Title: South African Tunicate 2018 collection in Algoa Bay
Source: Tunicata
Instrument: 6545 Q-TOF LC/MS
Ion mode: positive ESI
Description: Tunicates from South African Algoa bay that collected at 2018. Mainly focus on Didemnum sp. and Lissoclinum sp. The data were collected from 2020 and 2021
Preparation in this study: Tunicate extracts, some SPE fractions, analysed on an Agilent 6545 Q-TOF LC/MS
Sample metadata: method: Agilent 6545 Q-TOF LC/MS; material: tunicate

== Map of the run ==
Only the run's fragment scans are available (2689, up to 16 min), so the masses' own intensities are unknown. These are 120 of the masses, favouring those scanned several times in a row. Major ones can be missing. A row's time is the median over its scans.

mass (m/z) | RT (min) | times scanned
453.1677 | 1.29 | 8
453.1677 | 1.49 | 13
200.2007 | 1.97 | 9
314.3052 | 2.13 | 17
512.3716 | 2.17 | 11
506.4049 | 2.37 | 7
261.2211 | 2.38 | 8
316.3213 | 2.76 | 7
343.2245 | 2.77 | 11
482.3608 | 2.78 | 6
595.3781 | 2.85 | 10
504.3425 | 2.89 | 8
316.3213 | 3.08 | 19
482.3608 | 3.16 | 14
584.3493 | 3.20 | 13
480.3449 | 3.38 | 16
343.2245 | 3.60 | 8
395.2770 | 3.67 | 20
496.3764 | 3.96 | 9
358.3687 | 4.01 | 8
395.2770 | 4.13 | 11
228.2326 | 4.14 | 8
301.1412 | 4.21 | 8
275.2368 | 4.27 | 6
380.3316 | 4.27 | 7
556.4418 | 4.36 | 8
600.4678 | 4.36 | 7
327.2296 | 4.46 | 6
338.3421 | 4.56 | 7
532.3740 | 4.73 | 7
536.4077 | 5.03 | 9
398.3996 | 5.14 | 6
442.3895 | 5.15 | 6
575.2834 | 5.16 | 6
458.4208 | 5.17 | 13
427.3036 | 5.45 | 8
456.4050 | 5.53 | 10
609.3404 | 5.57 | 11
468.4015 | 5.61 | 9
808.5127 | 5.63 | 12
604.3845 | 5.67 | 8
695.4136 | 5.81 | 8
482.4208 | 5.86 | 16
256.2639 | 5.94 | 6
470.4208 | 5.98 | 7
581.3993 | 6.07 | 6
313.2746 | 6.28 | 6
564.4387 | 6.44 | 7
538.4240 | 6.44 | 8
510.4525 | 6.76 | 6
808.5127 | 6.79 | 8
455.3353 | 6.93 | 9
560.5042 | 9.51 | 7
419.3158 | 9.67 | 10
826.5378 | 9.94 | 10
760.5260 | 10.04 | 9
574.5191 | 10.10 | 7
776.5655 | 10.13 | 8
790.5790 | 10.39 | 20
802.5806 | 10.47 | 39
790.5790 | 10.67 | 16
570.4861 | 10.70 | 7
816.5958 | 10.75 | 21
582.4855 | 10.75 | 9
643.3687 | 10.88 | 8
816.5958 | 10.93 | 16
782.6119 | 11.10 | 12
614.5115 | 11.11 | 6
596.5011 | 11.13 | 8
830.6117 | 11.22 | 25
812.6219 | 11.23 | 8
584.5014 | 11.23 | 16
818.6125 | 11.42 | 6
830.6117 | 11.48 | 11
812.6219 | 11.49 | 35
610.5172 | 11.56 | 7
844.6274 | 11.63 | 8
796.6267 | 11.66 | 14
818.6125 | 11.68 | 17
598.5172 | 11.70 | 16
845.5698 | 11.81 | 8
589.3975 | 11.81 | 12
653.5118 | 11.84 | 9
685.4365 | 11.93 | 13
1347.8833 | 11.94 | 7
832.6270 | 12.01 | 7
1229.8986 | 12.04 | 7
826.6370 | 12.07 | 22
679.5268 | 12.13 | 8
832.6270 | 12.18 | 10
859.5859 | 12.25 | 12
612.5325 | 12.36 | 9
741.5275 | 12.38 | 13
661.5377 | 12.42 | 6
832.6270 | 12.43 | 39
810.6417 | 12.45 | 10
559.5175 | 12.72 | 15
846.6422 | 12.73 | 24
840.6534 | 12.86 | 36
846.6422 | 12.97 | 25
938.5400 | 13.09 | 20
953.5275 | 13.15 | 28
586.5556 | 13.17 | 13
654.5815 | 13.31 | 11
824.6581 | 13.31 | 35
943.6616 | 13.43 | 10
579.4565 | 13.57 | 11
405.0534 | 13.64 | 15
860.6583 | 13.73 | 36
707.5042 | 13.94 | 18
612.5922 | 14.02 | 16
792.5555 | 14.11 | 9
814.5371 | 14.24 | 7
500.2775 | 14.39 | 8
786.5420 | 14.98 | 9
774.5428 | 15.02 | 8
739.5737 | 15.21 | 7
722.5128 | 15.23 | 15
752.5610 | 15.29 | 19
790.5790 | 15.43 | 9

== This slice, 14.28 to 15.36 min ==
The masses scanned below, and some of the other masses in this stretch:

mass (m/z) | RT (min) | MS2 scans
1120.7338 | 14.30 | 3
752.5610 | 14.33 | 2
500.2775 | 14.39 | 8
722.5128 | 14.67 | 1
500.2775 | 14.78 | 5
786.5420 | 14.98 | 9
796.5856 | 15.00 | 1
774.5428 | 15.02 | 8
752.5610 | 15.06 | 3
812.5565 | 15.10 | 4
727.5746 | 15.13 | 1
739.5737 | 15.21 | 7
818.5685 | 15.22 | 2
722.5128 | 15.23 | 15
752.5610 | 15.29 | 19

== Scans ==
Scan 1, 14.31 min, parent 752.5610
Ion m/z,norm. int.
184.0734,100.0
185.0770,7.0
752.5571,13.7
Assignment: Ion formula probably C43H79NO7P+. A better scan would help confirm this. (p = 0.71)

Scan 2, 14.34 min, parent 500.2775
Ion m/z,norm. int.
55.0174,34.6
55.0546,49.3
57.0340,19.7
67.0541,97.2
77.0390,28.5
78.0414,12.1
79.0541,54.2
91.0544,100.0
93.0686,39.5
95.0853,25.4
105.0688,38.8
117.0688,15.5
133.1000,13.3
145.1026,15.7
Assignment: Ion formula probably C25H43NO7P+. (p = 0.83).
Peak formulas, by exact mass:
  55.0174 = C3H3O+
  55.0546 = C4H7+
  57.0340 = C3H5O+
  67.0541 = C5H7+
  77.0390 = C6H5+
  79.0541 = C6H7+
  91.0544 = C7H7+
  95.0853 = C7H11+
  105.0688 = C8H9+
  117.0688 = C9H9+

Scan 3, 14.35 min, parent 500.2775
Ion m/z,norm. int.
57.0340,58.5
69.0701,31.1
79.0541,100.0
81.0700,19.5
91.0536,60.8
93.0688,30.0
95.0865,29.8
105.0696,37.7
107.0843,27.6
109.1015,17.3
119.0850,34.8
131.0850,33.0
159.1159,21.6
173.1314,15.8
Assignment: Ion formula probably C25H43NO7P+. (p = 0.82).
Peak formulas, by exact mass:
  57.0340 = C3H5O+
  69.0701 = C5H9+
  79.0541 = C6H7+
  81.0700 = C6H9+
  91.0536 = C7H7+
  105.0696 = C8H9+
  109.1015 = C8H13+
  119.0850 = C9H11+
  131.0850 = C10H11+
  159.1159 = C12H15+
  173.1314 = C13H17+

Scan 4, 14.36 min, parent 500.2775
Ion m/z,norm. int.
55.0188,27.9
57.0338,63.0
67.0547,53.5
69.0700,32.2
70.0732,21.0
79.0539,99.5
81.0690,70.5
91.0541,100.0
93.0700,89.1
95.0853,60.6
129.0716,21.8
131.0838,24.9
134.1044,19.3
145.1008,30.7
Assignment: Ion formula probably C25H43NO7P+. (p = 0.65).
Peak formulas, by exact mass:
  55.0188 = C3H3O+
  57.0338 = C3H5O+
  67.0547 = C5H7+
  69.0700 = C5H9+
  79.0539 = C6H7+
  81.0690 = C6H9+
  91.0541 = C7H7+
  93.0700 = C7H9+
  95.0853 = C7H11+
  145.1008 = C11H13+
Possible structures (probability):
  CCC=CCC=CCC=CCC=CCC=CCCCC(=O)NCCOP(=O)(O)OCC(O)CO as [M+H]+ 0.14
  CCC=CCC=CCC=CCCCCCCCC(=O)NCCOP(=O)(O)OCC(O)COC(C)=O as [M+H-H2O]+ 0.03
  none of these 0.83

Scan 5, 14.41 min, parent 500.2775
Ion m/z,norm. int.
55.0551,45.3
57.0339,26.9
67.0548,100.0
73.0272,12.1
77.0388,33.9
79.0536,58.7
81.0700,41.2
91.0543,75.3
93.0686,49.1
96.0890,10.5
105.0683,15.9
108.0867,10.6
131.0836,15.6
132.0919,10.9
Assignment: The ion is C25H43NO7P+. (p = 0.98). Class: Glycerophospholipids. A better scan would help confirm this.
Peak formulas, by exact mass:
  55.0551 = C4H7+
  57.0339 = C3H5O+
  67.0548 = C5H7+
  77.0388 = C6H5+
  79.0536 = C6H7+
  81.0700 = C6H9+
  91.0543 = C7H7+

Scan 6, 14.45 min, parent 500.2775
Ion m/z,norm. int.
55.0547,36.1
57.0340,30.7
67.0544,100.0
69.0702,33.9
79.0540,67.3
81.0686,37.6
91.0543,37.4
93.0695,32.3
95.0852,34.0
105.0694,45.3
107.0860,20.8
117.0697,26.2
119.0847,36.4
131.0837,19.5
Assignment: Ion formula probably C25H43NO7P+. (p = 0.83).
Peak formulas, by exact mass:
  55.0547 = C4H7+
  57.0340 = C3H5O+
  67.0544 = C5H7+
  69.0702 = C5H9+
  79.0540 = C6H7+
  91.0543 = C7H7+
  93.0695 = C7H9+
  95.0852 = C7H11+
  105.0694 = C8H9+
  107.0860 = C8H11+
  117.0697 = C9H9+
  119.0847 = C9H11+

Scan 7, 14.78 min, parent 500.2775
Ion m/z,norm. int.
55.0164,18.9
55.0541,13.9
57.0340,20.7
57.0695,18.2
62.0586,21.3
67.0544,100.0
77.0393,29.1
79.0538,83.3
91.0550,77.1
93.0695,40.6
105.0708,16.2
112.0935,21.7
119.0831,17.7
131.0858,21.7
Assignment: C25H43NO7P+; most likely C25H42NO7P as [M+H]+. No structure assigned. (p = 0.80).
Peak formulas, by exact mass:
  55.0541 = C4H7+
  57.0340 = C3H5O+
  57.0695 = C4H9+
  67.0544 = C5H7+
  77.0393 = C6H5+
  79.0538 = C6H7+
  91.0550 = C7H7+
  93.0695 = C7H9+
  131.0858 = C10H11+

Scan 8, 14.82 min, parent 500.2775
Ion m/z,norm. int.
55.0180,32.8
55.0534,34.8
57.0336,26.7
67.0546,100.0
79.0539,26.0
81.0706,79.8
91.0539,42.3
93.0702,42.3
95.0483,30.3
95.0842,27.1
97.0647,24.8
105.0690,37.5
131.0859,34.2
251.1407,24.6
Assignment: Ion formula probably C25H43NO7P+. (p = 0.63).
Peak formulas, by exact mass:
  55.0180 = C3H3O+
  55.0534 = C4H7+
  57.0336 = C3H5O+
  67.0546 = C5H7+
  79.0539 = C6H7+
  81.0706 = C6H9+
  91.0539 = C7H7+
  93.0702 = C7H9+
  95.0483 = C6H7O+
  97.0647 = C6H9O+
  105.0690 = C8H9+
  131.0859 = C10H11+
  251.1407 = C11H24O4P+

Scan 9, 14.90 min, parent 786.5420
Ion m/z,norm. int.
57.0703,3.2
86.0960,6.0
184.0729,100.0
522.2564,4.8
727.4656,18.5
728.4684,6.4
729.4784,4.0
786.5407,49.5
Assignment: Ion formula probably C44H78NNaO7P+. This ion alone may not settle the call. (p = 0.65).
Peak formulas, by exact mass:
  86.0960 = C5H12N+
  522.2564 = C25H42NNaO7P+
  727.4656 = C41H69NaO7P+ loss of C3H9N
  729.4784 = C41H71NaO7P+ loss of C3H7N
  786.5407 = C44H78NNaO7P+ precursor

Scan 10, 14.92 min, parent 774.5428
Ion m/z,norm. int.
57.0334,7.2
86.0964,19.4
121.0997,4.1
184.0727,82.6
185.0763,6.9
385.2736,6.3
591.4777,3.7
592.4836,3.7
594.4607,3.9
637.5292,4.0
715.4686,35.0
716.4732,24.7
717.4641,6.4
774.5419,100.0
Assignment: C45H77NO7P+; most likely C45H76NO7P as [M+H]+. No structure assigned. (p = 0.77).
Peak formulas, by exact mass:
  57.0334 = C3H5O+
  86.0964 = C5H12N+
  385.2736 = C25H37O3+
  592.4836 = C36H67NO3P+ loss of C9H10O4
  637.5292 = C39H74O4P+ loss of C6H3NO3
  715.4686 = C42H68O7P+ loss of C3H9N
  716.4732 = C42H69O7P+•
  774.5419 = C45H77NO7P+ precursor

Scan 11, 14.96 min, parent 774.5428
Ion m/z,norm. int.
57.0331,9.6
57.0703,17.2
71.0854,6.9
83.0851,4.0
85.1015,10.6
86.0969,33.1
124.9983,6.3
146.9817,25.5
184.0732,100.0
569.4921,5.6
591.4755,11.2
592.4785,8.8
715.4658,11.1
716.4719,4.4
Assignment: C45H77NO7P+; most likely C45H76NO7P as [M+H]+. No structure assigned. (p = 0.80). Class: Glycerophospholipids.
Peak formulas, by exact mass:
  57.0331 = C3H5O+
  57.0703 = C4H9+
  71.0854 = C5H11+
  85.1015 = C6H13+
  86.0969 = C5H12N+
  569.4921 = C38H65O3+
  715.4658 = C42H68O7P+ loss of C3H9N

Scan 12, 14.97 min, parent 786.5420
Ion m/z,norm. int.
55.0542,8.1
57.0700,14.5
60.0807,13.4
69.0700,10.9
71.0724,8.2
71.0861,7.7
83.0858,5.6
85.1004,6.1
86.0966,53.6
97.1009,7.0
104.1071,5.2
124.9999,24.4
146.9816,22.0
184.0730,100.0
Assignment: Ion formula probably C44H78NNaO7P+. This ion alone may not settle the call. (p = 0.75).
Peak formulas, by exact mass:
  55.0542 = C4H7+
  57.0700 = C4H9+
  60.0807 = C3H10N+
  69.0700 = C5H9+
  71.0861 = C5H11+
  83.0858 = C6H11+
  85.1004 = C6H13+
  86.0966 = C5H12N+
  97.1009 = C7H13+
  104.1071 = C5H14NO+
  146.9816 = C2H5NaO4P+

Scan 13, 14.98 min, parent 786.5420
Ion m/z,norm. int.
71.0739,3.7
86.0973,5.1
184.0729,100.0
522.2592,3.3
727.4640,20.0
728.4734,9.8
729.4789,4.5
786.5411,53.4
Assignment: Ion formula probably C44H78NNaO7P+. This ion alone may not settle the call. (p = 0.74).
Peak formulas, by exact mass:
  86.0973 = C5H12N+
  727.4640 = C41H69NaO7P+ loss of C3H9N
  786.5411 = C44H78NNaO7P+ precursor

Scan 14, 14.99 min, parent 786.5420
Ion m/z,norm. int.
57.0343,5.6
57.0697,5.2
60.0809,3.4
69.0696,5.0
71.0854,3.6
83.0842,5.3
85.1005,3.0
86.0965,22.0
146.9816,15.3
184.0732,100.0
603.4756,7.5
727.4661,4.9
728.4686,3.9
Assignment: Ion formula probably C44H78NNaO7P+. This ion alone may not settle the call. (p = 0.75).
Peak formulas, by exact mass:
  57.0343 = C3H5O+
  57.0697 = C4H9+
  69.0696 = C5H9+
  86.0965 = C5H12N+
  146.9816 = C2H5NaO4P+
  727.4661 = C41H69NaO7P+ loss of C3H9N

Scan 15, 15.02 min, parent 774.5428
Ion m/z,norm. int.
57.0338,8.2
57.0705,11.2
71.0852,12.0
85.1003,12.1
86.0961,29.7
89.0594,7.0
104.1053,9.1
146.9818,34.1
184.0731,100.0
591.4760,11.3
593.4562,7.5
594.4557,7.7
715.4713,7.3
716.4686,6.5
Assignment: The ion is C43H78NNaO7P+. (p = 0.93). Class: Glycerophospholipids. This ion alone may not settle the call.
Peak formulas, by exact mass:
  57.0338 = C3H5O+
  57.0705 = C4H9+
  71.0852 = C5H11+
  85.1003 = C6H13+
  86.0961 = C5H12N+
  146.9818 = C2H5NaO4P+

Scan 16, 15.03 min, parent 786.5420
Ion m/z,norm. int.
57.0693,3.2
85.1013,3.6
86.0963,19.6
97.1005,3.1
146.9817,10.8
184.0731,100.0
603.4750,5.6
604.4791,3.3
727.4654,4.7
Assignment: Ion formula probably C44H78NNaO7P+. This ion alone may not settle the call. (p = 0.68).
Peak formulas, by exact mass:
  86.0963 = C5H12N+
  146.9817 = C2H5NaO4P+
  727.4654 = C41H69NaO7P+ loss of C3H9N

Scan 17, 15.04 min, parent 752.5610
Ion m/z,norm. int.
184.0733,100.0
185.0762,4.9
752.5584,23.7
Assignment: Ion formula probably C43H79NO7P+. (p = 0.76)

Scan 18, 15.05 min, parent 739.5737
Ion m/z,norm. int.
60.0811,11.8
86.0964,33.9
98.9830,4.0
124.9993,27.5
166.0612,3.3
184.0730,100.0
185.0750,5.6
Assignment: Tentatively the lipid SM 37:4;O2 (C42H79N2O6P, [M+H]+). (p = 0.58).
Peak formulas, by exact mass:
  60.0811 = C3H10N+
  86.0964 = C5H12N+
  124.9993 = C2H6O4P+

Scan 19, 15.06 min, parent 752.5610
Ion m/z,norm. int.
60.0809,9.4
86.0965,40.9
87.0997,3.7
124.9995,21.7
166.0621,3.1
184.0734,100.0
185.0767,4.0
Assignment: The ion is C43H79NO7P+. (p = 0.99). Class: Glycerophospholipids.
Peak formulas, by exact mass:
  60.0809 = C3H10N+
  86.0965 = C5H12N+
  124.9995 = C2H6O4P+

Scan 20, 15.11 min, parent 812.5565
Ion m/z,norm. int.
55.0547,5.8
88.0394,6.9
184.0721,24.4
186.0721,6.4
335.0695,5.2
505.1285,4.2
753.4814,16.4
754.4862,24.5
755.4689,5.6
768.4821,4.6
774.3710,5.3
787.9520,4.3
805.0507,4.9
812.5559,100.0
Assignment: The ion is C46H80NNaO7P+. This ion alone may not settle the call. (p = 0.93).
Peak formulas, by exact mass:
  55.0547 = C4H7+
  88.0394 = C3H6NO2+
  753.4814 = C43H71NaO7P+ loss of C3H9N
  754.4862 = C43H72NaO7P+•
  812.5559 = C46H80NNaO7P+ precursor

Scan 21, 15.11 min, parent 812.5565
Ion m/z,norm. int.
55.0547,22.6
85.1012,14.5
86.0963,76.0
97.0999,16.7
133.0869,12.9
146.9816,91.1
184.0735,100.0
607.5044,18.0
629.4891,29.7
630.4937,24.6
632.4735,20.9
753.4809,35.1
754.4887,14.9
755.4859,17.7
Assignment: The ion is C46H80NNaO7P+. This ion alone may not settle the call. (p = 0.93).
Peak formulas, by exact mass:
  55.0547 = C4H7+
  85.1012 = C6H13+
  86.0963 = C5H12N+
  146.9816 = C2H5NaO4P+
  753.4809 = C43H71NaO7P+ loss of C3H9N
  754.4887 = C43H72NaO7P+•
  755.4859 = C42H71NNaO7P+•

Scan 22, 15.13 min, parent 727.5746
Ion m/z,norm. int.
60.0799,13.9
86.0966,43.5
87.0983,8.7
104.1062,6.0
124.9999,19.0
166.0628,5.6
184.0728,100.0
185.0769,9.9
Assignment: Fragments are those of a sphingomyelin. Mass fits SM 36:3;O2, C41H79N2O6P, as [M+H]+.
Peak formulas, by exact mass:
  60.0799 = C3H10N+
  86.0966 = C5H12N+
  104.1062 = C5H14NO+
  124.9999 = C2H6O4P+
  166.0628 = C5H13NO3P+

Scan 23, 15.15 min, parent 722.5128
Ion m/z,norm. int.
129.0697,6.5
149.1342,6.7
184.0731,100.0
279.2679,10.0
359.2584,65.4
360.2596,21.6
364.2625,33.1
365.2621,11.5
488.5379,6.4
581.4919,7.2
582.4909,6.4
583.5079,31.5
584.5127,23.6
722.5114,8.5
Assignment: The ion is C41H73NO7P+. (p = 1.00). Class: Glycerophospholipids.
Peak formulas, by exact mass:
  129.0697 = C10H9+
  279.2679 = C19H35O+
  359.2584 = C23H35O3+
  581.4919 = C39H65O3+ loss of C2H8NO4P
  583.5079 = C39H67O3+ loss of C2H6NO4P
  584.5127 = C39H68O3+•
  722.5114 = C41H73NO7P+ precursor

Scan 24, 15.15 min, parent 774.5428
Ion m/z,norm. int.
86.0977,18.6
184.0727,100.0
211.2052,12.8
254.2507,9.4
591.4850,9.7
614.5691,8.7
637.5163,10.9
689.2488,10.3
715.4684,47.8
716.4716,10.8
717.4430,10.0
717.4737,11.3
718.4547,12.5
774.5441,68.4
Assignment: The ion is C43H78NNaO7P+. This ion alone may not settle the call. (p = 0.97).
Peak formulas, by exact mass:
  211.2052 = C14H27O+
  715.4684 = C40H69NaO7P+ loss of C3H9N
  774.5441 = C43H78NNaO7P+ precursor

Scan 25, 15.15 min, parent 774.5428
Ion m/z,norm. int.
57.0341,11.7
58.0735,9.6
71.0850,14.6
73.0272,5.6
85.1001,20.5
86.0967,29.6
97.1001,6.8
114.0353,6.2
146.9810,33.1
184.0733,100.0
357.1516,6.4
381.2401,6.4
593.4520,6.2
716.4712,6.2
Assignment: The ion is C43H78NNaO7P+. This ion alone may not settle the call. (p = 0.95).
Peak formulas, by exact mass:
  57.0341 = C3H5O+
  71.0850 = C5H11+
  86.0967 = C5H12N+
  146.9810 = C2H5NaO4P+

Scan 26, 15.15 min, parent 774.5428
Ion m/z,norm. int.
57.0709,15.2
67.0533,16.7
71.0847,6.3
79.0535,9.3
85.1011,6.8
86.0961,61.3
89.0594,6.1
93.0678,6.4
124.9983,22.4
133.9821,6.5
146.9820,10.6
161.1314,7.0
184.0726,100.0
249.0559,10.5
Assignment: The ion is C43H78NNaO7P+. This ion alone may not settle the call. (p = 0.94).
Peak formulas, by exact mass:
  67.0533 = C5H7+
  71.0847 = C5H11+
  79.0535 = C6H7+
  85.1011 = C6H13+
  86.0961 = C5H12N+
  146.9820 = C2H5NaO4P+
  161.1314 = C12H17+

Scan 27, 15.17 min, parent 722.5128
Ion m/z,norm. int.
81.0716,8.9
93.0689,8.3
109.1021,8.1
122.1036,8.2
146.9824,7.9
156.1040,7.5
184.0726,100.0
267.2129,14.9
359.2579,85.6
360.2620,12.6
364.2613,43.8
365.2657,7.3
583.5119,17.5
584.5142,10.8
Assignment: The ion is C41H73NO7P+. (p = 0.99).
Peak formulas, by exact mass:
  93.0689 = C7H9+
  109.1021 = C8H13+
  359.2579 = C23H35O3+

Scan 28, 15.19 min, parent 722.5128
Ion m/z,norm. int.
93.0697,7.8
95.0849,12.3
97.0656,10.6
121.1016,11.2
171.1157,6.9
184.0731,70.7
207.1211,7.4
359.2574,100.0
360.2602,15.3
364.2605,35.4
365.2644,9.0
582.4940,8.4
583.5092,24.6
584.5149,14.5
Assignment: The ion is C41H73NO7P+. (p = 0.99).
Peak formulas, by exact mass:
  93.0697 = C7H9+
  95.0849 = C7H11+
  97.0656 = C6H9O+
  121.1016 = C9H13+
  171.1157 = C13H15+
  359.2574 = C23H35O3+
  364.2605 = C18H39NO4P+
  583.5092 = C39H67O3+ loss of C2H6NO4P

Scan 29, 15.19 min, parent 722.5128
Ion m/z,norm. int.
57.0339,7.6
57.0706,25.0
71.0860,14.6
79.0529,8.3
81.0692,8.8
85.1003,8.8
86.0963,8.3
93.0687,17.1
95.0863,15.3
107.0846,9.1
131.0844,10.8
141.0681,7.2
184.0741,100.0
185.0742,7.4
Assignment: The ion is C41H73NO7P+. (p = 0.90).
Peak formulas, by exact mass:
  57.0339 = C3H5O+
  57.0706 = C4H9+
  71.0860 = C5H11+
  81.0692 = C6H9+
  85.1003 = C6H13+
  86.0963 = C5H12N+
  95.0863 = C7H11+
  107.0846 = C8H11+
  141.0681 = C4H14O3P+

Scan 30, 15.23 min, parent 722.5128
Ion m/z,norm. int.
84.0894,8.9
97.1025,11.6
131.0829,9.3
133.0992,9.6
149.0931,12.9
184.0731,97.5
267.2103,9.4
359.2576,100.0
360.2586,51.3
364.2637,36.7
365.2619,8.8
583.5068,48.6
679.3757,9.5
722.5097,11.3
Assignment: The ion is C41H73NO7P+. (p = 1.00).
Peak formulas, by exact mass:
  267.2103 = C20H27+
  359.2576 = C23H35O3+
  364.2637 = C25H34NO+
  583.5068 = C39H67O3+ loss of C2H6NO4P
  722.5097 = C41H73NO7P+ precursor

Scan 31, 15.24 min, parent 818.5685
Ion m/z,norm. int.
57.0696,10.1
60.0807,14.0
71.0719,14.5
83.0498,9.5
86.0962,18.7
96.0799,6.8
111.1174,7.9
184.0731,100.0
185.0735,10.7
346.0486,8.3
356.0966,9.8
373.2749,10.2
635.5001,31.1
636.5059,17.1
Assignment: The ion is C45H82NNaO8P+. This ion alone may not settle the call. (p = 0.92).
Peak formulas, by exact mass:
  57.0696 = C4H9+
  60.0807 = C3H10N+
  83.0498 = C5H7O+
  86.0962 = C5H12N+
  96.0799 = C6H10N+
  111.1174 = C8H15+
  373.2749 = C24H37O3+
  636.5059 = C36H72NNaO4P+ loss of C9H10O4

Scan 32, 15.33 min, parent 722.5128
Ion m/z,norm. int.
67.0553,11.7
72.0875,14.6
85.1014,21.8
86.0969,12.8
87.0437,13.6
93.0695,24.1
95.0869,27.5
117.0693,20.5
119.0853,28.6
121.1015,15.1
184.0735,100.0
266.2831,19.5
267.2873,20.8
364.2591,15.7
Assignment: The ion is C41H73NO7P+. (p = 0.97).
Peak formulas, by exact mass:
  85.1014 = C6H13+
  86.0969 = C5H12N+
  87.0437 = C4H7O2+
  93.0695 = C7H9+
  117.0693 = C9H9+
  119.0853 = C9H11+
  121.1015 = C9H13+
  266.2831 = C18H36N+
  364.2591 = C18H39NO4P+

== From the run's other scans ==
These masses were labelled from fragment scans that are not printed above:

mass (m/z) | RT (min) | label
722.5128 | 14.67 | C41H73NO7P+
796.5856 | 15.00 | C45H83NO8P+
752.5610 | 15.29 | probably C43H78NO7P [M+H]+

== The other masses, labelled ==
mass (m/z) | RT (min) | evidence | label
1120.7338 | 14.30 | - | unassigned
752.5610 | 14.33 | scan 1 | tentatively C43H79NO7P+
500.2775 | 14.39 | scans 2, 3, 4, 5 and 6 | tentatively C25H43NO7P+
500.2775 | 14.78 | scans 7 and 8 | probably C25H42NO7P [M+H]+
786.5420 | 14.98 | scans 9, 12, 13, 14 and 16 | tentatively C44H78NNaO7P+
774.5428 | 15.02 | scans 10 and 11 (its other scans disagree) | probably C45H76NO7P [M+H]+
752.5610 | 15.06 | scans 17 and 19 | tentatively C43H79NO7P+
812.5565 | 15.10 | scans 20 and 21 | probably C46H80NNaO7P+
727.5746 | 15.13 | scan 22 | SM 36:3;O2, C41H79N2O6P [M+H]+
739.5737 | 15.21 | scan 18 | tentatively SM 37:4;O2, C42H79N2O6P [M+H]+
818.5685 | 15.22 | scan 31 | probably C45H82NNaO8P+
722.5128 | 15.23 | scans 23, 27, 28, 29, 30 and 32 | C41H73NO7P+